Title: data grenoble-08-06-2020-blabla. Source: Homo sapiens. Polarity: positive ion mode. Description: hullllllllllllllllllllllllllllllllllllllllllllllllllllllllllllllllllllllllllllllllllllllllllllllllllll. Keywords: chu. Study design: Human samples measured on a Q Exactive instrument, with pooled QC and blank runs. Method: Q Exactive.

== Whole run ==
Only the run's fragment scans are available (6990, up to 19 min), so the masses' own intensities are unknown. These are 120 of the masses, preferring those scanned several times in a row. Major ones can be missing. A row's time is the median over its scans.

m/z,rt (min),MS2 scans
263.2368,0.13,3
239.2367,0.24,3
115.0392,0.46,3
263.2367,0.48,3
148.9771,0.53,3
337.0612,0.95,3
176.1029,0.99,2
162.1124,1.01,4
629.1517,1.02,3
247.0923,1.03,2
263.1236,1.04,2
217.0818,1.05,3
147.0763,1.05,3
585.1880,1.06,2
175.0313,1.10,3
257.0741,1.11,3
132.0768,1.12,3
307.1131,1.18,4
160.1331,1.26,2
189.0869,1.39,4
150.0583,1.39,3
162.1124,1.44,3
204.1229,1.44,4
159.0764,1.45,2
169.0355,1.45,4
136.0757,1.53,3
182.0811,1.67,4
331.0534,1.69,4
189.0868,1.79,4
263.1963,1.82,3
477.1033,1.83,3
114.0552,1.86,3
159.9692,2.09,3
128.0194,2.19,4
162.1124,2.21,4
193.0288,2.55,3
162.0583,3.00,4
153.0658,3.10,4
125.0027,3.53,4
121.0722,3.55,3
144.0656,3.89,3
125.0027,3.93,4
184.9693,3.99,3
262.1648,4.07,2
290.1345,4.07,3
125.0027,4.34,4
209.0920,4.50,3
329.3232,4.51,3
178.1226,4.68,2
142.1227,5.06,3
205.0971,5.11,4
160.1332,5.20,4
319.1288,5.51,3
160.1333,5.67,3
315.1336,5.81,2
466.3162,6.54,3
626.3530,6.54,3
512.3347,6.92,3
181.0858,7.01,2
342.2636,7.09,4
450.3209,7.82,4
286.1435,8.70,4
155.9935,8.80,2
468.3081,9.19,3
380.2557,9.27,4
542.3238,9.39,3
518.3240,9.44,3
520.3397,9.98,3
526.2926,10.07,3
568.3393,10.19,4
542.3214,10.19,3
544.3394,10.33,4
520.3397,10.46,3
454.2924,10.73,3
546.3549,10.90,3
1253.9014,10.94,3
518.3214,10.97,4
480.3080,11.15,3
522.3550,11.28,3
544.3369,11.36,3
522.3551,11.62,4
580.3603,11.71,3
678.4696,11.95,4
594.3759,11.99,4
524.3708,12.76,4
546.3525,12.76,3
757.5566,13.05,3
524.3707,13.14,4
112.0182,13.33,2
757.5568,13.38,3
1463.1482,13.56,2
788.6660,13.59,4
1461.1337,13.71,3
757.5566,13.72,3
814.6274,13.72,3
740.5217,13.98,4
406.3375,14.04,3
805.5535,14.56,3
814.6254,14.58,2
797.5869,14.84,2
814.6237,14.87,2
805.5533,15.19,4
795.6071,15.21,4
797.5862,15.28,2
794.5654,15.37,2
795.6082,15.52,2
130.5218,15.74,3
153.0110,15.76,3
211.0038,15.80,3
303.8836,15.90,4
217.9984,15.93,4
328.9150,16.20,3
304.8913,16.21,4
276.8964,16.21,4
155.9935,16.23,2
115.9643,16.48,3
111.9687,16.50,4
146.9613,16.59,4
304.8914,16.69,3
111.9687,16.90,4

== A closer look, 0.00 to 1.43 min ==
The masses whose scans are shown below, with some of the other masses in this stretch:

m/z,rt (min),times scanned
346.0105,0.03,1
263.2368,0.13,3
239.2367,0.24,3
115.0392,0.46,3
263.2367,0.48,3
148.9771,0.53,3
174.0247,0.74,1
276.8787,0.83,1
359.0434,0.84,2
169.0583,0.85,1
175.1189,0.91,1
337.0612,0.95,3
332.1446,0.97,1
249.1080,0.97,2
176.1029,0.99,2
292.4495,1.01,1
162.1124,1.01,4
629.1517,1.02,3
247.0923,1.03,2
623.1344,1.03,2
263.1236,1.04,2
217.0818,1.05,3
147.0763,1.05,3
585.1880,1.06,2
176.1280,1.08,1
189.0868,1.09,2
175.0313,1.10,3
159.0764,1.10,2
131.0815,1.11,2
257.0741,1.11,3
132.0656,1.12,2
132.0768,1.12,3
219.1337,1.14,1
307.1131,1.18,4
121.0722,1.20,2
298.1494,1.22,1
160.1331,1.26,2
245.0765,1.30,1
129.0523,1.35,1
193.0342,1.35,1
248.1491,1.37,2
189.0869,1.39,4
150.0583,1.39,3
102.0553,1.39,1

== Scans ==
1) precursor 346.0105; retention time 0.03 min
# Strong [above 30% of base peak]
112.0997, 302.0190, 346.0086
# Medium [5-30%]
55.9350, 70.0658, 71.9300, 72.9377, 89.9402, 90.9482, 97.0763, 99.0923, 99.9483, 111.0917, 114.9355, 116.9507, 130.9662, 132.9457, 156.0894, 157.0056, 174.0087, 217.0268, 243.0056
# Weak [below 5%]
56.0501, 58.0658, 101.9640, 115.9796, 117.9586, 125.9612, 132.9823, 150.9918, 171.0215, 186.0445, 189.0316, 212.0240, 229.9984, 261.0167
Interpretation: Likely iron adduct ion: FeC10H14N2O8+.

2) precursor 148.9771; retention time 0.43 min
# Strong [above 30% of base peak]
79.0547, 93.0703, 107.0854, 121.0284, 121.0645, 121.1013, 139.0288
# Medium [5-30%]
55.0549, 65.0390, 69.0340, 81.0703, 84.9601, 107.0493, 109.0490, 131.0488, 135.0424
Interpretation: No confident match or formula.

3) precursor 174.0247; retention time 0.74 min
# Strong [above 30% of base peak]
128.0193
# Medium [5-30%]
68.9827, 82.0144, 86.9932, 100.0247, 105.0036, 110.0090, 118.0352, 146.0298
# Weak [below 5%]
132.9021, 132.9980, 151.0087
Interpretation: Likely magnesium adduct ion: MgC4H8NO5+.

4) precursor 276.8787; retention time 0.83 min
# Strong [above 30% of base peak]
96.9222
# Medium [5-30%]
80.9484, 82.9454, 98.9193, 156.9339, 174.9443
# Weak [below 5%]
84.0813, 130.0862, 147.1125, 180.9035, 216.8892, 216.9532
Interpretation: Likely inorganic or metal-containing ion.

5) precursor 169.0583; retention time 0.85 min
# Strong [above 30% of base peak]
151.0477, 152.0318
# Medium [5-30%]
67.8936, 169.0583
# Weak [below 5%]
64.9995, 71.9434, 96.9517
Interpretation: Tentatively Glutamine, NC(=O)CCC(N)C(=O)O (C5H10N2O3, [M+Na]+). Likely class: Carboxylic acids and derivatives.
Possible structures for C5H10N2O3 [M+Na]+ (probability):
- Glutamine, NC(=O)CCC(N)C(=O)O, p=0.55
- Isoglutamine, NC(=O)C(N)CCC(=O)O, p=0.09
- 4-amino-2-(aminomethyl)-4-oxobutanoic acid, NCC(CC(N)=O)C(=O)O, p=0.05
- something else, p=0.31
Peak formulas, by exact mass:
- 151.0477 C5H8N2NaO2+ (H2O lost)
- 152.0318 C5H7NNaO3+ (NH3 lost)
- 169.0583 C5H10N2NaO3+ precursor

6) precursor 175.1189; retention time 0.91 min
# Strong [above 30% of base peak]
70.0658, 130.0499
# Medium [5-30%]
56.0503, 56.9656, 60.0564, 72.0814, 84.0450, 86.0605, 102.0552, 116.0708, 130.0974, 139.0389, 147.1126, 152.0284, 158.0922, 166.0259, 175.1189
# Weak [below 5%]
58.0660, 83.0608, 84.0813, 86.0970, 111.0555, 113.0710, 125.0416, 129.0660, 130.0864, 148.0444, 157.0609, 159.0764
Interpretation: Composition C6H15N4O2+; not identified further.

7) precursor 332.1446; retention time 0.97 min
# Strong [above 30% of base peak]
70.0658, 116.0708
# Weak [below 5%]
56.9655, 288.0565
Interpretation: Likely formula C13H21N3O7 ([M+H]+, ion C13H22N3O7+).
Peak formulas, by exact mass:
- 70.0658 C4H8N+
- 116.0708 C5H10NO2+

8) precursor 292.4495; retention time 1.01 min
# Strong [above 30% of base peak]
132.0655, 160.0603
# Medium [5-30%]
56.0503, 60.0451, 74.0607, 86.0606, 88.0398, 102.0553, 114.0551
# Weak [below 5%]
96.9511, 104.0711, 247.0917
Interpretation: Small ions: 88.0398 C3H6NO2+, 86.0606 C4H8NO+, 74.0607 C3H8NO+.

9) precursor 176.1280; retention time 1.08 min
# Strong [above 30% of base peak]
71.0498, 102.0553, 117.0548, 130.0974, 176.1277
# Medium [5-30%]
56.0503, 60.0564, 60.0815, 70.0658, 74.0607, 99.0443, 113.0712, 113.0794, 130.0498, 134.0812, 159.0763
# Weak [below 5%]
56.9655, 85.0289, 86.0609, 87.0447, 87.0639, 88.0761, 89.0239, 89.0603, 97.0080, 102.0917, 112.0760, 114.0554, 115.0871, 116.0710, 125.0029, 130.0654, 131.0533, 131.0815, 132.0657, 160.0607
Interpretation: Composition C8H18NO3+; not identified further.
Peak formulas, by exact mass:
- 56.0503 C3H6N+
- 60.0815 C3H10N+
- 70.0658 C4H8N+
- 71.0498 C4H7O+
- 74.0607 C3H8NO+
- 89.0239 C3H5O3+ (C5H13N lost)
- 99.0443 C5H7O2+
- 102.0553 C4H8NO2+ (C4H10O lost)
- 102.0917 C5H12NO+ (C3H6O2 lost)
- 112.0760 C6H10NO+
- 116.0710 C5H10NO2+ (C3H8O lost)
- 117.0548 C5H9O3+ (C3H9N lost)
- 134.0812 C5H12NO3+ (C3H6 lost)
- 176.1277 C8H18NO3+ precursor

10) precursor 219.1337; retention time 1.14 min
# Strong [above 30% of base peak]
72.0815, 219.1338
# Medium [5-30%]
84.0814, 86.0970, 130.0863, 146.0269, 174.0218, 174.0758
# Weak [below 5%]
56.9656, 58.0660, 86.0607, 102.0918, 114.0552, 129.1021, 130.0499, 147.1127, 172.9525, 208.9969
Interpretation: Likely formula C9H18N2O4 ([M+H]+, ion C9H19N2O4+). Likely class: Carboxylic acids and derivatives.
Peak formulas, by exact mass:
- 72.0815 C4H10N+
- 84.0814 C5H10N+
- 86.0970 C5H12N+
- 102.0918 C5H12NO+
- 114.0552 C5H8NO2+
- 130.0863 C6H12NO2+ (C3H7NO2 lost)
- 174.0758 C7H12NO4+ (C2H7N lost)
- 219.1338 C9H19N2O4+ precursor

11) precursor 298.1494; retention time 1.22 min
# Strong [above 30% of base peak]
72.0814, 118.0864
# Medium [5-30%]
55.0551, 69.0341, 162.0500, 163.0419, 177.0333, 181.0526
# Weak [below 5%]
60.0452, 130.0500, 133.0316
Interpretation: Tentative composition C11H24NO8+. This ion alone may not settle the call.
Peak formulas, by exact mass:
- 55.0551 C4H7+
- 60.0452 C2H6NO+
- 69.0341 C4H5O+
- 72.0814 C4H10N+
- 118.0864 C5H12NO2+
- 130.0500 C5H8NO3+

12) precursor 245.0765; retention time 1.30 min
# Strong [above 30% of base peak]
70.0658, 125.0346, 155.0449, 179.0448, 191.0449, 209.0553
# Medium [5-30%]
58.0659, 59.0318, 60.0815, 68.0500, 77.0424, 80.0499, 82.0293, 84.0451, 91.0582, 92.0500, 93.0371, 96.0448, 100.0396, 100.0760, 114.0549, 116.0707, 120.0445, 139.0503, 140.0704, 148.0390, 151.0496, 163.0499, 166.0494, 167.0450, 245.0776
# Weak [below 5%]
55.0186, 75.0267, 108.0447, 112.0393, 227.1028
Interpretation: Likely Pseudouridine, O=c1[nH]cc(C2OC(CO)C(O)C2O)c(=O)[nH]1 (C9H12N2O6, [M+H]+).
Possible structures for C9H12N2O6 [M+H]+ (probability):
- Pseudouridine, O=c1[nH]cc(C2OC(CO)C(O)C2O)c(=O)[nH]1, p=0.85
- something else, p=0.15
Peak formulas, by exact mass:
- 55.0186 C3H3O+
- 58.0659 C3H8N+
- 60.0815 C3H10N+
- 68.0500 C4H6N+
- 70.0658 C4H8N+
- 80.0499 C5H6N+
- 82.0293 C4H4NO+
- 84.0451 C4H6NO+
- 92.0500 C6H6N+
- 96.0448 C5H6NO+
- 100.0396 C4H6NO2+
- 100.0760 C5H10NO+
- 108.0447 C6H6NO+
- 112.0393 C5H6NO2+
- 114.0549 C5H8NO2+
- 116.0707 C5H10NO2+
- 120.0445 C7H6NO+
- 125.0346 C5H5N2O2+
- 139.0503 C6H7N2O2+
- 140.0704 C7H10NO2+
- 148.0390 C8H6NO2+
- 155.0449 C6H7N2O3+ (C3H6O3 lost)
- 163.0499 C8H7N2O2+
- 166.0494 C8H8NO3+ (CH5NO3 lost)
- 167.0450 C7H7N2O3+ (C2H6O3 lost)
- 179.0448 C8H7N2O3+
- 191.0449 C9H7N2O3+ (3 H2O lost)
- 209.0553 C9H9N2O4+ (2 H2O lost)
- 245.0776 C9H13N2O6+ precursor

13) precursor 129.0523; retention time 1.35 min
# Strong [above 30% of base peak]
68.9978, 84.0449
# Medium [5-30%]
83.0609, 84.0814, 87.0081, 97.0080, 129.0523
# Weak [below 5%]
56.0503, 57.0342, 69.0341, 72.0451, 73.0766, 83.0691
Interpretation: Small ions: 84.0449 C4H6NO+, 83.0609 C4H7N2+.

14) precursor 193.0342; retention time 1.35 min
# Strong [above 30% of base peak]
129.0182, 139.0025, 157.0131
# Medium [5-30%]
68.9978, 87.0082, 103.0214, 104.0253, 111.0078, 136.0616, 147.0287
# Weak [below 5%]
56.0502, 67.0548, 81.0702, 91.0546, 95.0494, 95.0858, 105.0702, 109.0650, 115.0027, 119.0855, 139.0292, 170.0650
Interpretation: Likely Citric acid, O=C(O)CC(O)(CC(=O)O)C(=O)O (C6H8O7, [M+H]+). Likely class: Carboxylic acids and derivatives.
Possible structures for C6H8O7 [M+H]+ (probability):
- Citric acid, O=C(O)CC(O)(CC(=O)O)C(=O)O, p=0.86
- something else, p=0.14
Peak formulas, by exact mass:
- 68.9978 C3HO2+
- 87.0082 C3H3O3+
- 111.0078 C5H3O3+
- 115.0027 C4H3O4+ (C2H6O3 lost)
- 129.0182 C5H5O4+ (CH2O2 + H2O lost)
- 147.0287 C5H7O5+ (CH2O2 lost)
- 157.0131 C6H5O5+ (2 H2O lost)

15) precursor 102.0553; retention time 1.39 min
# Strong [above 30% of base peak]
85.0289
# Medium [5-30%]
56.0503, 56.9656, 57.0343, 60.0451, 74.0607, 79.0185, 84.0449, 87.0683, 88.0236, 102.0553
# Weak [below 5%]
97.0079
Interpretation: Likely formula C4H7NO2 ([M+H]+, ion C4H8NO2+).
Possible structures for C4H7NO2 [M+H]+ (probability):
- Acetoacetamide, CC(=O)CC(N)=O, p=0.13
- something else, p=0.87
Peak formulas, by exact mass:
- 56.0503 C3H6N+ (CH2O2 lost)
- 57.0343 C3H5O+ (CH3NO lost)
- 60.0451 C2H6NO+ (C2H2O lost)
- 74.0607 C3H8NO+ (CO lost)
- 84.0449 C4H6NO+ (H2O lost)
- 85.0289 C4H5O2+ (NH3 lost)
- 102.0553 C4H8NO2+ precursor

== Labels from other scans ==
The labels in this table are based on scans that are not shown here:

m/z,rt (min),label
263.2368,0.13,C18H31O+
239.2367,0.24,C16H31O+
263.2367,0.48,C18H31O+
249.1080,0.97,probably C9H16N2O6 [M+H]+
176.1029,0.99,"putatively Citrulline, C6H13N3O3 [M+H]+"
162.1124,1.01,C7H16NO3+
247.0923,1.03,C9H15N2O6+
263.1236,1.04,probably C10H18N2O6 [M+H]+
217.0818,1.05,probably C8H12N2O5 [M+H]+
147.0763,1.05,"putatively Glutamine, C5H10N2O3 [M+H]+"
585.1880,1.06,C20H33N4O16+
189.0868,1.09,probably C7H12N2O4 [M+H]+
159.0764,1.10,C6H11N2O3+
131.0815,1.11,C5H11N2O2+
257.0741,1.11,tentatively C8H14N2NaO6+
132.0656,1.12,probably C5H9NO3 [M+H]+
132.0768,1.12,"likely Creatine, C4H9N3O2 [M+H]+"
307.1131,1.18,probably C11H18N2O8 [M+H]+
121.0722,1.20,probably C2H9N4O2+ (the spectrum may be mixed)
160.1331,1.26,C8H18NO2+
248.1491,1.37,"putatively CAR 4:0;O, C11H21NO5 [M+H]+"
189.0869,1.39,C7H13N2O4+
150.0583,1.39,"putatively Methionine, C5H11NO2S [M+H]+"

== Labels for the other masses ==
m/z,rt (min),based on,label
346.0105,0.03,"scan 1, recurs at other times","probably an iron adduct ion (perhaps background, or a peak's tail)"
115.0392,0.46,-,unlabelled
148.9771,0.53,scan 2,unlabelled
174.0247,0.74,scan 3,probably a magnesium adduct ion
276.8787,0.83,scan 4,probably an inorganic or metal-containing ion
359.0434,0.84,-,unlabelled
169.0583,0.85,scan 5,"tentatively Glutamine, C5H10N2O3 [M+Na]+"
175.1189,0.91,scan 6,probably C6H15N4O2+
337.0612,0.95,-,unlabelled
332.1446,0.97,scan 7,probably C13H21N3O7 [M+H]+
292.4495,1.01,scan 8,unlabelled
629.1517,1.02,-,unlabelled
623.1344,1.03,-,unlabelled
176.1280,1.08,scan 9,C8H18NO3+
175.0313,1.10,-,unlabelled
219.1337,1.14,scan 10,probably C9H18N2O4 [M+H]+
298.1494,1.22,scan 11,tentatively C11H24NO8+
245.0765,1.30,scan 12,"likely Pseudouridine, C9H12N2O6 [M+H]+"
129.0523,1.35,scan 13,unlabelled
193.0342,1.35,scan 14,"likely Citric acid, C6H8O7 [M+H]+"
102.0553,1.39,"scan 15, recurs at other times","probably C4H7NO2 [M+H]+ (perhaps background, or a peak's tail)"